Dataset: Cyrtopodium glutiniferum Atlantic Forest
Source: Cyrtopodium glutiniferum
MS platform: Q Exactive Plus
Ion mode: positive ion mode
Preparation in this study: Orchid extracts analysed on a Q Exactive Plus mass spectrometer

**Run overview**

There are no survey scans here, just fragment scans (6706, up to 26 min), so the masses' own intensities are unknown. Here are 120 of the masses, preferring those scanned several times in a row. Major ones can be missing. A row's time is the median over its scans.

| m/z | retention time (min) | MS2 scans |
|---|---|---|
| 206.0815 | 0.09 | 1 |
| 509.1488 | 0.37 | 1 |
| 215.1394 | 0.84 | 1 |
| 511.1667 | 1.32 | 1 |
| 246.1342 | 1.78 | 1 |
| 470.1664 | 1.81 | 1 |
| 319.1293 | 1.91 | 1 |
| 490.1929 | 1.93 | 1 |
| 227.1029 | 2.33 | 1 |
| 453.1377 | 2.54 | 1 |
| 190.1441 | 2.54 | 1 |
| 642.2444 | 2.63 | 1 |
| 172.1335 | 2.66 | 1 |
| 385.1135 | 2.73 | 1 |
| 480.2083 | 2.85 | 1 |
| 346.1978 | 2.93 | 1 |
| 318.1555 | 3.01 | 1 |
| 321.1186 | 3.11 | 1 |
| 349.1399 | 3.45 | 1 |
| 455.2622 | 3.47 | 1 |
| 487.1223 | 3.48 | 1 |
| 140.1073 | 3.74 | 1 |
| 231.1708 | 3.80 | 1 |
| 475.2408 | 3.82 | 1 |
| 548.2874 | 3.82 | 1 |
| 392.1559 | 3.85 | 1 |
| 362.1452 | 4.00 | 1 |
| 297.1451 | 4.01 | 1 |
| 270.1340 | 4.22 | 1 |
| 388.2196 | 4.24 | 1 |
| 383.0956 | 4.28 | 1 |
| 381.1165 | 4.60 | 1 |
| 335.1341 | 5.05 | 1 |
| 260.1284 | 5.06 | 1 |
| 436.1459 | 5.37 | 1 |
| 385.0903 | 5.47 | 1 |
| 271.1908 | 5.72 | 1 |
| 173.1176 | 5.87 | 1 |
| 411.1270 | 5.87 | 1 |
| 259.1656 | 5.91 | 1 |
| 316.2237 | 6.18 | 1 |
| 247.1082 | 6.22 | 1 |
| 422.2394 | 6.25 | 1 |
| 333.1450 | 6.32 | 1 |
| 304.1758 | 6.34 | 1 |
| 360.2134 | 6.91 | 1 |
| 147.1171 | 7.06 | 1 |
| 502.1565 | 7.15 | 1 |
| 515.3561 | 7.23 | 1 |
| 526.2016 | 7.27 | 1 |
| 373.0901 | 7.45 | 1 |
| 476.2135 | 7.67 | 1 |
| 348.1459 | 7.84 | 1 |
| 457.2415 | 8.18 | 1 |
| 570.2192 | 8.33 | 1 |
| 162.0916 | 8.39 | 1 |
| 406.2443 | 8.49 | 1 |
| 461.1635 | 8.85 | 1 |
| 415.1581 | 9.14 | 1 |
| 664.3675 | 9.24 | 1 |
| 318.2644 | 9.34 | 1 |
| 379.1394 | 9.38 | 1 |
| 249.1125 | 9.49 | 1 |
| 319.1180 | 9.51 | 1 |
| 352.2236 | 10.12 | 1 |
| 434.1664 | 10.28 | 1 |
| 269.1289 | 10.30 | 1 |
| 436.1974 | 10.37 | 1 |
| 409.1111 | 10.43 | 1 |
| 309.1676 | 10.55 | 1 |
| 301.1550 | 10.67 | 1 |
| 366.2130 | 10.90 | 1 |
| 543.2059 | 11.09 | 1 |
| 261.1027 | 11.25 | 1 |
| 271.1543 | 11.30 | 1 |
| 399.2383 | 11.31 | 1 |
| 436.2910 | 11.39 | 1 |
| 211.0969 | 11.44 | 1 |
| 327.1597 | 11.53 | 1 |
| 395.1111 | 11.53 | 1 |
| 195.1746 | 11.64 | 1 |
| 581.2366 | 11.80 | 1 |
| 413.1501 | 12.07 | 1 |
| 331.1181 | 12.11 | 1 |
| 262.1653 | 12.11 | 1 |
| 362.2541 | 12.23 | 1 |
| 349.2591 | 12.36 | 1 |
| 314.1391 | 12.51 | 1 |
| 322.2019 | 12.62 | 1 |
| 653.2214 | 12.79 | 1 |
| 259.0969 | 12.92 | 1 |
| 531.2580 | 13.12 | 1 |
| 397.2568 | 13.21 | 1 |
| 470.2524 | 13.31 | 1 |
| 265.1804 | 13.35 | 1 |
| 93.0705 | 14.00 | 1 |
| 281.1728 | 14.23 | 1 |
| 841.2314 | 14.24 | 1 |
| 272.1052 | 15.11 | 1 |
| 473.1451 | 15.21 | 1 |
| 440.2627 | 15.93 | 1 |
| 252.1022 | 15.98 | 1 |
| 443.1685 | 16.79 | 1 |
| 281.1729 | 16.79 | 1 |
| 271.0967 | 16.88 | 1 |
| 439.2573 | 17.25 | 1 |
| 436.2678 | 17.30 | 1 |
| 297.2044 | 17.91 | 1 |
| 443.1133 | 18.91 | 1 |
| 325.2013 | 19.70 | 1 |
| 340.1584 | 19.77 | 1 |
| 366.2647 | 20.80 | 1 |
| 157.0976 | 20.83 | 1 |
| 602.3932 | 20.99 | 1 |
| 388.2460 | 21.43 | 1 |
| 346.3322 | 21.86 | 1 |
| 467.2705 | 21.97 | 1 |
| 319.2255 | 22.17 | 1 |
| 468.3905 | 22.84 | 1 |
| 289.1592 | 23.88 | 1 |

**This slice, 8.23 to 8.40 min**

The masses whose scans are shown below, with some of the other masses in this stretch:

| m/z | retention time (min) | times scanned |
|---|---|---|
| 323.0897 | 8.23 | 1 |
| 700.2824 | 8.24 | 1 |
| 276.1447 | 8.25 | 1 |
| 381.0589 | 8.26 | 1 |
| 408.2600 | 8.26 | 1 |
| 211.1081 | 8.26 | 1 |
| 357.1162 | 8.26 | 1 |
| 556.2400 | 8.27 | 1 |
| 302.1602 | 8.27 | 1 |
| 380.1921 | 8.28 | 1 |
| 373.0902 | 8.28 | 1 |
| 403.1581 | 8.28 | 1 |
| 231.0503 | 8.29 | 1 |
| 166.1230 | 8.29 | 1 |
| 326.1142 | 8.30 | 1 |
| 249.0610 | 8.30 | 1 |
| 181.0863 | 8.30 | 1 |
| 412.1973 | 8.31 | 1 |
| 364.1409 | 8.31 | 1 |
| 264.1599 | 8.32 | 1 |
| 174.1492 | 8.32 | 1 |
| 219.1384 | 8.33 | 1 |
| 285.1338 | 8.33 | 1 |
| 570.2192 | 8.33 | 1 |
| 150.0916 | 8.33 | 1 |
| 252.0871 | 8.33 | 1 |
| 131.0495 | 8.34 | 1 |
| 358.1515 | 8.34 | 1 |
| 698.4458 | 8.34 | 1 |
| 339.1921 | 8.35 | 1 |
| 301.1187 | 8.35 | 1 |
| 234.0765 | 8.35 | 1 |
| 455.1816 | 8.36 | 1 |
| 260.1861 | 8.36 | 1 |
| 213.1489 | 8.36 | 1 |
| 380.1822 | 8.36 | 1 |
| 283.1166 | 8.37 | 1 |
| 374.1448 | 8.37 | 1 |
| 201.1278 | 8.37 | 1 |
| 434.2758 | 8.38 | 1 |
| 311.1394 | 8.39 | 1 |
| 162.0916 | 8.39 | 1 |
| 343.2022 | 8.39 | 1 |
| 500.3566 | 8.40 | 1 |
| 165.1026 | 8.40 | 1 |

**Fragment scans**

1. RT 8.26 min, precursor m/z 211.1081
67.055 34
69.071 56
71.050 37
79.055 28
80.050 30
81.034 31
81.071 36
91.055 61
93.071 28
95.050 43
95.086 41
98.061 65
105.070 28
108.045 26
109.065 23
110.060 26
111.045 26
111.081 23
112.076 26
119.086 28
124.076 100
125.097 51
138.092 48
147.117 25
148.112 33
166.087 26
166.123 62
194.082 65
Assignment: Ion formula probably C10H15N2O3+.
Peaks: 194.082: C10H12NO3+ | 166.087: C9H12NO2+ | 138.092: C8H12NO+ | 125.097: C8H13O+ | 124.076: C7H10NO+ | 119.086: C9H11+ | 112.076: C6H10NO+ | 111.081: C7H11O+ | 111.045: C6H7O2+ | 110.060: C6H8NO+ | 109.065: C7H9O+ | 108.045: C6H6NO+ | 105.070: C8H9+ | 98.061: C5H8NO+ | 95.086: C7H11+ | 95.050: C6H7O+ | 93.071: C7H9+ | 91.055: C7H7+ | 81.071: C6H9+ | 81.034: C5H5O+ | 80.050: C5H6N+ | 79.055: C6H7+ | 71.050: C4H7O+ | 69.071: C5H9+ | 67.055: C5H7+

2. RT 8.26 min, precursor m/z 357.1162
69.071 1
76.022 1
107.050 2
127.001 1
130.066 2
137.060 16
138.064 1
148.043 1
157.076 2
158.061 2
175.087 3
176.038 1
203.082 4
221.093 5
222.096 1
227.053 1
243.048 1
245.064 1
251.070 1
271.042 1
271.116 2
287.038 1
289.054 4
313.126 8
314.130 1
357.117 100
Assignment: Ion C14H22NaO9+, likely [M+Na]+ of C14H22O9; structure open. Another ion of the same compound would help confirm this.
Peaks: 357.117: C14H22NaO9+ (precursor) | 313.126: C13H22NaO7+ | 289.054: C9H14NaO9+ | 287.038: C9H12NaO9+ | 271.116: C11H20NaO6+ | 245.064: C8H14NaO7+ | 137.060: C8H9O2+ | 127.001: C3H4NaO4+ | 107.050: C7H7O+ | 69.071: C5H9+

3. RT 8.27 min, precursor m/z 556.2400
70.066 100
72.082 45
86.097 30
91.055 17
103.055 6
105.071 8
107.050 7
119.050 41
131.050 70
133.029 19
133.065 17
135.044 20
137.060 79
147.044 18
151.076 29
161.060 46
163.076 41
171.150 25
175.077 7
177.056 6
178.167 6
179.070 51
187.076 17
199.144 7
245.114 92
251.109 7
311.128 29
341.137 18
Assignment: Ion formula C26H38NO12+; adduct and structure open.
Peaks: 251.109: C17H15O2+ | 187.076: C12H11O2+ | 179.070: C10H11O3+ | 177.056: C10H9O3+ | 175.077: C11H11O2+ | 163.076: C10H11O2+ | 161.060: C10H9O2+ | 151.076: C9H11O2+ | 147.044: C9H7O2+ | 137.060: C8H9O2+ | 135.044: C8H7O2+ | 133.065: C9H9O+ | 133.029: C8H5O2+ | 131.050: C9H7O+ | 119.050: C8H7O+ | 107.050: C7H7O+ | 105.071: C8H9+ | 103.055: C8H7+ | 91.055: C7H7+

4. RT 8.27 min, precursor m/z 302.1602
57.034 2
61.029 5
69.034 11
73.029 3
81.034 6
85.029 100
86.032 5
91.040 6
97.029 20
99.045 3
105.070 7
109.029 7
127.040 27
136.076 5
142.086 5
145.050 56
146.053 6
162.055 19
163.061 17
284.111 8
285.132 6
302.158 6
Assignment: Phenylethyl 2-Glucoside, OCC1OC(OCCc2ccccc2)C(O)C(O)C1O or a close isomer (C14H20O6, [M+NH4]+). Likely class: Organooxygen compounds.
Peaks: 302.158: C14H24NO6+ (precursor) | 163.061: C6H11O5+ | 162.055: C9H8NO2+ | 145.050: C6H9O4+ | 127.040: C6H7O3+ | 109.029: C6H5O2+ | 105.070: C8H9+ | 97.029: C5H5O2+ | 91.040: C3H7O3+ | 85.029: C4H5O2+ | 81.034: C5H5O+ | 69.034: C4H5O+ | 61.029: C2H5O2+

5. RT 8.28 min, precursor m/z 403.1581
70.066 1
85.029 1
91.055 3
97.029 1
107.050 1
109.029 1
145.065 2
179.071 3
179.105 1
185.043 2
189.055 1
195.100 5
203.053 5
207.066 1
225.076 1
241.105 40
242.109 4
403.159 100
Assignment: Ion C16H28NaO10+, likely [M+Na]+ of C16H28O10; structure open.
Peaks: 403.159: C16H28NaO10+ (precursor) | 241.105: C10H18NaO5+ | 203.053: C6H12NaO6+ | 195.100: C9H16NaO3+ | 185.043: C6H10NaO5+ | 179.071: C10H11O3+ | 145.065: C10H9O+ | 91.055: C7H7+

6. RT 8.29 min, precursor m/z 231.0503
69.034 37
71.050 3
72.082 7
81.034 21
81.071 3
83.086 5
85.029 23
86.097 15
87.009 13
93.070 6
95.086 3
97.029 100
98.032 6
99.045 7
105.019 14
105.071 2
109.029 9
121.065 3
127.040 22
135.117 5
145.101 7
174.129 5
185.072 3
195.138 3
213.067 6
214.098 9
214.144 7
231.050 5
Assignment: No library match. Formula: undetermined. Low-mass fragments fit 127.040 C6H7O3+, 109.029 C6H5O2+, 105.019 C3H5O4+, 99.045 C5H7O2+, 97.029 C5H5O2+, 85.029 C4H5O2+, 81.034 C5H5O+.

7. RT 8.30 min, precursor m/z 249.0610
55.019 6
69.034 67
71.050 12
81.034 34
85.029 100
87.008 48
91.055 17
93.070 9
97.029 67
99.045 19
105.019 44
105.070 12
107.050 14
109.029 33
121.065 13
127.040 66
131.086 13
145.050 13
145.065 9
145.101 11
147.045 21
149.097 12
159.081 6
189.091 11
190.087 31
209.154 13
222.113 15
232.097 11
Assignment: Ion formula C9H13O8+; adduct and structure open.
Peaks: 145.050: C6H9O4+ | 127.040: C6H7O3+ | 109.029: C6H5O2+ | 107.050: C7H7O+ | 105.019: C3H5O4+ | 99.045: C5H7O2+ | 97.029: C5H5O2+ | 93.070: C7H9+ | 91.055: C7H7+ | 87.008: C3H3O3+ | 85.029: C4H5O2+ | 81.034: C5H5O+ | 71.050: C4H7O+ | 69.034: C4H5O+ | 55.019: C3H3O+
Ranked candidates for C9H14O9 [M+H-H2O]+: O=C(O)CC(=O)OCC1OC(O)C(O)C(O)C1O: 0.31 | O=CC(O)C(O)C(O)C(O)COC(=O)CC(=O)O: 0.04 | none of these: 0.65

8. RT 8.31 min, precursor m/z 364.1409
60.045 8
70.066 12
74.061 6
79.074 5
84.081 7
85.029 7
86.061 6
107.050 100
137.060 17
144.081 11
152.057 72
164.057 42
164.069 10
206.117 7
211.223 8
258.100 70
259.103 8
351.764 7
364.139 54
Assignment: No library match. Ranked ion formulas (unconfirmed): C19H26NO2S2+, score 0.37. Low-mass fragments fit 107.050 C7H7O+, 86.061 C4H8NO+, 85.029 C4H5O2+, 84.081 C5H10N+, 74.061 C3H8NO+, 70.066 C4H8N+.

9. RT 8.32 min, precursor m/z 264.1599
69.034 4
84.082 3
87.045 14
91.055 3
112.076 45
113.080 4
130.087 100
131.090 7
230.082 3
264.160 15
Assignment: Ion formula C15H22NO3+; adduct and structure open.
Peaks: 264.160: C15H22NO3+ (precursor) | 130.087: C6H12NO2+ | 112.076: C6H10NO+ | 87.045: C4H7O2+

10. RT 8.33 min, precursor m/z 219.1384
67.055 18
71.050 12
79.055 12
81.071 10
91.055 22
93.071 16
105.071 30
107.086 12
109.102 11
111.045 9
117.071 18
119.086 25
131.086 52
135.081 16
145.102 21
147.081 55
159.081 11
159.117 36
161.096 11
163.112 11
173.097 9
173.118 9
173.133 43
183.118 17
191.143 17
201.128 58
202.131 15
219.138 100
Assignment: Ion formula C14H19O2+; adduct and structure open.
Peaks: 219.138: C14H19O2+ (precursor) | 201.128: C14H17O+ | 191.143: C13H19O+ | 183.118: C14H15+ | 173.133: C13H17+ | 173.097: C12H13O+ | 163.112: C11H15O+ | 161.096: C11H13O+ | 159.117: C12H15+ | 159.081: C11H11O+ | 147.081: C10H11O+ | 145.102: C11H13+ | 135.081: C9H11O+ | 131.086: C10H11+ | 119.086: C9H11+ | 117.071: C9H9+ | 111.045: C6H7O2+ | 109.102: C8H13+ | 107.086: C8H11+ | 105.071: C8H9+ | 93.071: C7H9+ | 91.055: C7H7+ | 81.071: C6H9+ | 79.055: C6H7+ | 71.050: C4H7O+ | 67.055: C5H7+

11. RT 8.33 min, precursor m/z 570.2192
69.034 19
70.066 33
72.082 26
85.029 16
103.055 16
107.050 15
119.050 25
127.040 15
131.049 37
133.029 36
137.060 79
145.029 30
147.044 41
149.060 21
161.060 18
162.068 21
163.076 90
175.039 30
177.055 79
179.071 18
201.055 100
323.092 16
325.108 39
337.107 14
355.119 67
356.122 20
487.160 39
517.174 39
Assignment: Ion formula C26H36NO13+; adduct and structure open.
Peaks: 517.174: C26H29O11+ | 201.055: C12H9O3+ | 179.071: C10H11O3+ | 177.055: C10H9O3+ | 175.039: C10H7O3+ | 163.076: C10H11O2+ | 162.068: C10H10O2+• | 161.060: C10H9O2+ | 149.060: C9H9O2+ | 147.044: C9H7O2+ | 145.029: C9H5O2+ | 137.060: C8H9O2+ | 133.029: C8H5O2+ | 131.049: C9H7O+ | 127.040: C6H7O3+ | 119.050: C8H7O+ | 107.050: C7H7O+ | 103.055: C8H7+ | 85.029: C4H5O2+ | 69.034: C4H5O+

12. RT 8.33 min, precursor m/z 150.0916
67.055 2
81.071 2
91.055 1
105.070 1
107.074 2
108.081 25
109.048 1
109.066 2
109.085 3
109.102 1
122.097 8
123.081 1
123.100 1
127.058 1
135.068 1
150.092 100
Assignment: Ion formula C9H12NO+; adduct and structure open.
Peaks: 150.092: C9H12NO+ (precursor) | 123.081: C8H11O+ | 122.097: C8H12N+ | 109.066: C7H9O+ | 108.081: C7H10N+ | 105.070: C8H9+ | 91.055: C7H7+ | 81.071: C6H9+ | 67.055: C5H7+

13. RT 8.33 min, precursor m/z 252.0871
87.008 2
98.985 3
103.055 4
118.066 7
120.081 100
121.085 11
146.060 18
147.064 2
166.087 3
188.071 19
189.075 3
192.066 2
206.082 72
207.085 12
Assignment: [M+H]+ of C12H13NO5, probably n-carboxyacetyl-d-phenylalanine, O=C(O)CC(=O)NC(Cc1ccccc1)C(=O)O. Likely class: Carboxylic acids and derivatives.
Peaks: 206.082: C11H12NO3+ | 188.071: C11H10NO2+ | 146.060: C9H8NO+ | 120.081: C8H10N+ phenylalanine immonium | 118.066: C8H8N+
Ranked candidates for C12H13NO5 [M+H]+: n-carboxyacetyl-d-phenylalanine, O=C(O)CC(=O)NC(Cc1ccccc1)C(=O)O: 0.74 | none of these: 0.26

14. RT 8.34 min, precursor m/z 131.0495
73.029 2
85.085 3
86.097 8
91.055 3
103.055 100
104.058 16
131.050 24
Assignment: Ion formula C9H7O+; adduct and structure open.
Peaks: 131.050: C9H7O+ (precursor) | 103.055: C8H7+

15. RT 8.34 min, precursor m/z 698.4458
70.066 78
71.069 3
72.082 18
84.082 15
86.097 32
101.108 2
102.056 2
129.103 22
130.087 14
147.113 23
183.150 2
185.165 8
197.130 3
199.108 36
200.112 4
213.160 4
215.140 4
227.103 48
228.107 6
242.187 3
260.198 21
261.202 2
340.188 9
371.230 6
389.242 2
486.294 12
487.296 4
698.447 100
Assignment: Ion C33H60N7O9+, likely [M+H]+ of C33H59N7O9; structure open.
Peaks: 698.447: C33H60N7O9+ (precursor) | 486.294: C22H40N5O7+ | 340.188: C16H26N3O5+ | 260.198: C12H26N3O3+ | 227.103: C10H15N2O4+ | 215.140: C10H19N2O3+ | 199.108: C9H15N2O3+ | 185.165: C10H21N2O+ | 147.113: C6H15N2O2+ | 130.087: C6H12NO2+ | 129.103: C6H13N2O+ | 86.097: C5H12N+ | 84.082: C5H10N+ | 72.082: C4H10N+ | 70.066: C4H8N+

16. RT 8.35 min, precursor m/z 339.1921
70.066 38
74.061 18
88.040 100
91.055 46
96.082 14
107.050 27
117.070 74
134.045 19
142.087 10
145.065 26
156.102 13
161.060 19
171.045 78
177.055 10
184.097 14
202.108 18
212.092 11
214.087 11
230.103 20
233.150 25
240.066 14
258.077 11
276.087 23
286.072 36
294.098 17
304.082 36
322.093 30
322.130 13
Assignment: Ion C17H27N2O5+, likely [M+H]+ of C17H26N2O5; structure open. Likely class: Carboxylic acids and derivatives.
Peaks: 233.150: C10H21N2O4+ | 230.103: C10H16NO5+ | 212.092: C10H14NO4+ | 202.108: C9H16NO4+ | 184.097: C9H14NO3+ | 177.055: C10H9O3+ | 171.045: C11H7O2+ | 161.060: C10H9O2+ | 156.102: C8H14NO2+ | 145.065: C10H9O+ | 142.087: C7H12NO2+ | 134.045: C4H8NO4+ | 117.070: C9H9+ | 107.050: C7H7O+ | 96.082: C6H10N+ | 91.055: C7H7+ | 88.040: C3H6NO2+ | 74.061: C3H8NO+ | 70.066: C4H8N+

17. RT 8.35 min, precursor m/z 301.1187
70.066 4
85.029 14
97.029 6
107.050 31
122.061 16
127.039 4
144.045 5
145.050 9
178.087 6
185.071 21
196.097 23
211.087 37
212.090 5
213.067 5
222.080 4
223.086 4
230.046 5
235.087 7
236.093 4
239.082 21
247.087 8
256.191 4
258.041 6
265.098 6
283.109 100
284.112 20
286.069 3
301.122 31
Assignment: Ion C16H17N2O4+, likely [M+H]+ of C16H16N2O4; structure open. Likely class: Harmala alkaloids.
Peaks: 301.122: C16H17N2O4+ (precursor) | 283.109: C16H15N2O3+ | 265.098: C16H13N2O2+ | 247.087: C16H11N2O+ | 239.082: C14H11N2O2+ | 235.087: C15H11N2O+ | 230.046: C12H8NO4+ | 213.067: C12H9N2O2+ | 211.087: C13H11N2O+ | 196.097: C10H14NO3+ | 185.071: C11H9N2O+ | 178.087: C10H12NO2+ | 145.050: C6H9O4+ | 144.045: C9H6NO+ | 127.039: C6H7O3+ | 122.061: C7H8NO+ | 107.050: C7H7O+ | 97.029: C5H5O2+ | 85.029: C4H5O2+ | 70.066: C4H8N+
Ranked candidates for C16H16N2O4 [M+H]+: 3,4,5-trihydroxy-1-(9H-pyrido[3,4-b]indol-1-yl)pentan-1-one, O=C(CC(O)C(O)CO)c1nccc2c1[nH]c1ccccc12: 0.56 | 3,4,5-trihydroxy-2-(9H-pyrido[3,4-b]indol-1-yl)pentanal, O=CC(c1nccc2c1[nH]c1ccccc12)C(O)C(O)CO: 0.03 | none of these: 0.41

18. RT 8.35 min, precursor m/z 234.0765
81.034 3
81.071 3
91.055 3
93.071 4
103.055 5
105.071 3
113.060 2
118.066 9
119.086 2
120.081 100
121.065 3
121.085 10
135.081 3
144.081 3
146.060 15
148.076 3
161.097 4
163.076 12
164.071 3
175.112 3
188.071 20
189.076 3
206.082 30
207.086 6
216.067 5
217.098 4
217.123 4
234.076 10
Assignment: Comes out with scan 13, and the two masses fit one molecule, C12H13NO5, as [M+H]+ there and [M+H-H2O]+ here. That would make the ion C12H12NO4+.
Peaks: 234.076: C12H12NO4+ (precursor) | 216.067: C12H10NO3+ | 206.082: C11H12NO3+ | 188.071: C11H10NO2+ | 163.076: C10H11O2+ | 146.060: C9H8NO+ | 120.081: C8H10N+ | 118.066: C8H8N+ | 103.055: C8H7+

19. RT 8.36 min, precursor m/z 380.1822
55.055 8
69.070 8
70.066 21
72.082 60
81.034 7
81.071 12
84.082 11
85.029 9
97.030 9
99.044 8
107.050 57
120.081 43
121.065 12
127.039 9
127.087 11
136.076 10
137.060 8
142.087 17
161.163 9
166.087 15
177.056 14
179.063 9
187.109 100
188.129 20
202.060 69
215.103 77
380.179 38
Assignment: Ion C18H26N3O6+, likely [M+H]+ of C18H25N3O6; structure open. Likely class: Polypeptides.
Peaks: 215.103: C9H15N2O4+ | 202.060: C7H10N2O5+• | 188.129: C9H18NO3+ | 187.109: C8H15N2O3+ | 177.056: C10H9O3+ | 166.087: C9H12NO2+ | 142.087: C7H12NO2+ | 137.060: C8H9O2+ | 136.076: C8H10NO+ | 127.087: C6H11N2O+ | 127.039: C6H7O3+ | 121.065: C8H9O+ | 120.081: C8H10N+ | 107.050: C7H7O+ | 99.044: C5H7O2+ | 97.030: C5H5O2+ | 85.029: C4H5O2+ | 84.082: C5H10N+ | 81.071: C6H9+ | 81.034: C5H5O+ | 72.082: C4H10N+ | 70.066: C4H8N+ | 69.070: C5H9+ | 55.055: C4H7+
Ranked candidates for C18H25N3O6 [M+H]+: Asp-Val-Phe, CC(C)C(NC(=O)C(N)CC(=O)O)C(=O)NC(Cc1ccccc1)C(=O)O: 0.42 | Val-Asp-Phe, CC(C)C(N)C(=O)NC(CC(=O)O)C(=O)NC(Cc1ccccc1)C(=O)O: 0.08 | none of these: 0.50

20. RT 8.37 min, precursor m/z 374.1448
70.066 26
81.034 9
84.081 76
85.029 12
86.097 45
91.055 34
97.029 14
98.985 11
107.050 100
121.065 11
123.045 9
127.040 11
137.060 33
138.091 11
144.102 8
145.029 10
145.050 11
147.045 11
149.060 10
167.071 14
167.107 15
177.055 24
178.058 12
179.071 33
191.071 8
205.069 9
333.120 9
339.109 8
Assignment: Ion formula C16H24NO9+; adduct and structure open.
Peaks: 339.109: C16H19O8+ | 333.120: C14H21O9+ | 191.071: C11H11O3+ | 179.071: C10H11O3+ | 177.055: C10H9O3+ | 167.107: C10H15O2+ | 167.071: C9H11O3+ | 149.060: C9H9O2+ | 147.045: C9H7O2+ | 145.050: C6H9O4+ | 145.029: C9H5O2+ | 137.060: C8H9O2+ | 127.040: C6H7O3+ | 123.045: C7H7O2+ | 121.065: C8H9O+ | 107.050: C7H7O+ | 97.029: C5H5O2+ | 91.055: C7H7+ | 85.029: C4H5O2+ | 81.034: C5H5O+

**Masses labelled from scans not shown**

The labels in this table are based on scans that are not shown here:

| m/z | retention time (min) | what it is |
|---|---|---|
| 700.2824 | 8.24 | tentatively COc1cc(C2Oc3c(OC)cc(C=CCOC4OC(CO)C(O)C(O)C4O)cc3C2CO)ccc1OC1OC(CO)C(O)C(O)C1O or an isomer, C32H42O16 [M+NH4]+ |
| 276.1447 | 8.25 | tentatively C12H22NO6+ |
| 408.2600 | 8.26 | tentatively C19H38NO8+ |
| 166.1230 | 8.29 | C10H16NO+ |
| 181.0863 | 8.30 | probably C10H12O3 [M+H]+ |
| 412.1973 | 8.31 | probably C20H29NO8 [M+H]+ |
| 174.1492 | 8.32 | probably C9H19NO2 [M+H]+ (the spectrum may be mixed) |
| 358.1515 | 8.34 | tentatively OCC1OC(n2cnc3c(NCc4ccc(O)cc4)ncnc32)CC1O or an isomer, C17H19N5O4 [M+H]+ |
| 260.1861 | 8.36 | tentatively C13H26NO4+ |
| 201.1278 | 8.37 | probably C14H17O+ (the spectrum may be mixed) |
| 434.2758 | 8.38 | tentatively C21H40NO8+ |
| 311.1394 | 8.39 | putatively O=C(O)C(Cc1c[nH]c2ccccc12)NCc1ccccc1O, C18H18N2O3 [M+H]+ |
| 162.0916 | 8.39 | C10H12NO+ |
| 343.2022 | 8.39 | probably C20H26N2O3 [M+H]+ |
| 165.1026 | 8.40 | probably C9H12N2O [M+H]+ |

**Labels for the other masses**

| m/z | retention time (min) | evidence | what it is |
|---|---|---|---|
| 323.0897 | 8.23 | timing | probably [M+K]+ of the molecule that gives 302.1602 (Phenylethyl 2-Glucoside or an isomer) |
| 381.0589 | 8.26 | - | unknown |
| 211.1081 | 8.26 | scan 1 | tentatively C10H15N2O3+ |
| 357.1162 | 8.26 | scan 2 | probably C14H22O9 [M+Na]+ |
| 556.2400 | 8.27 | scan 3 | C26H38NO12+ |
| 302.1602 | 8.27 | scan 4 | Phenylethyl 2-Glucoside or an isomer, C14H20O6 [M+NH4]+ |
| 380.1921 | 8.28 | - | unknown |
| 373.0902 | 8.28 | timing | probably [M+K]+ of the molecule that gives 357.1162 (C14H22O9) |
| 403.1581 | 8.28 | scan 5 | probably C16H28O10 [M+Na]+ |
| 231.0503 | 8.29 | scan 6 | unknown |
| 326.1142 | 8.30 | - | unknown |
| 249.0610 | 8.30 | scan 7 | C9H13O8+ |
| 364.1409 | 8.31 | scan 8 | unknown |
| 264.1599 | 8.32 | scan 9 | C15H22NO3+ |
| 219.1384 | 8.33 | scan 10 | C14H19O2+ |
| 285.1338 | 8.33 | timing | probably [M+H]+ of the molecule that gives 302.1602 (Phenylethyl 2-Glucoside or an isomer) |
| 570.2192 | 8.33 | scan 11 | C26H36NO13+ |
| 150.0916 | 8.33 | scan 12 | C9H12NO+ |
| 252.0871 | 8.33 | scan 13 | likely n-carboxyacetyl-d-phenylalanine, C12H13NO5 [M+H]+ |
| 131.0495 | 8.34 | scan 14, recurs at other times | C9H7O+ (perhaps background, or a peak's tail) |
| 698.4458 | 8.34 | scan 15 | probably C33H59N7O9 [M+H]+ |
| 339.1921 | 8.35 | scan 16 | probably C17H26N2O5 [M+H]+ |
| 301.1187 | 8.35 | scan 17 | probably C16H16N2O4 [M+H]+ |
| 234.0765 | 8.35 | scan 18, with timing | probably [M+H-H2O]+ of the molecule that gives 252.0871 (likely n-carboxyacetyl-d-phenylalanine) |
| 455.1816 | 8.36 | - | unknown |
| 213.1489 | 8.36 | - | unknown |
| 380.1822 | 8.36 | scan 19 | probably C18H25N3O6 [M+H]+ |
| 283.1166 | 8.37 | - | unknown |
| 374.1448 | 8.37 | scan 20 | C16H24NO9+ |
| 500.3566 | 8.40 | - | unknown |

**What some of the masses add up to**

- At 8.26 min, 2 masses probably come from one molecule, C14H22O9: 357.1162 [M+Na]+ and 373.0902 [M+K]+.
- At 8.27 min, 3 masses probably come from one molecule, Phenylethyl 2-Glucoside or an isomer (C14H20O6): 302.1602 [M+NH4]+, 285.1338 [M+H]+ and 323.0897 [M+K]+.
- At 8.33 min, 2 masses probably come from one molecule, likely n-carboxyacetyl-d-phenylalanine (C12H13NO5): 252.0871 [M+H]+ and 234.0765 [M+H-H2O]+.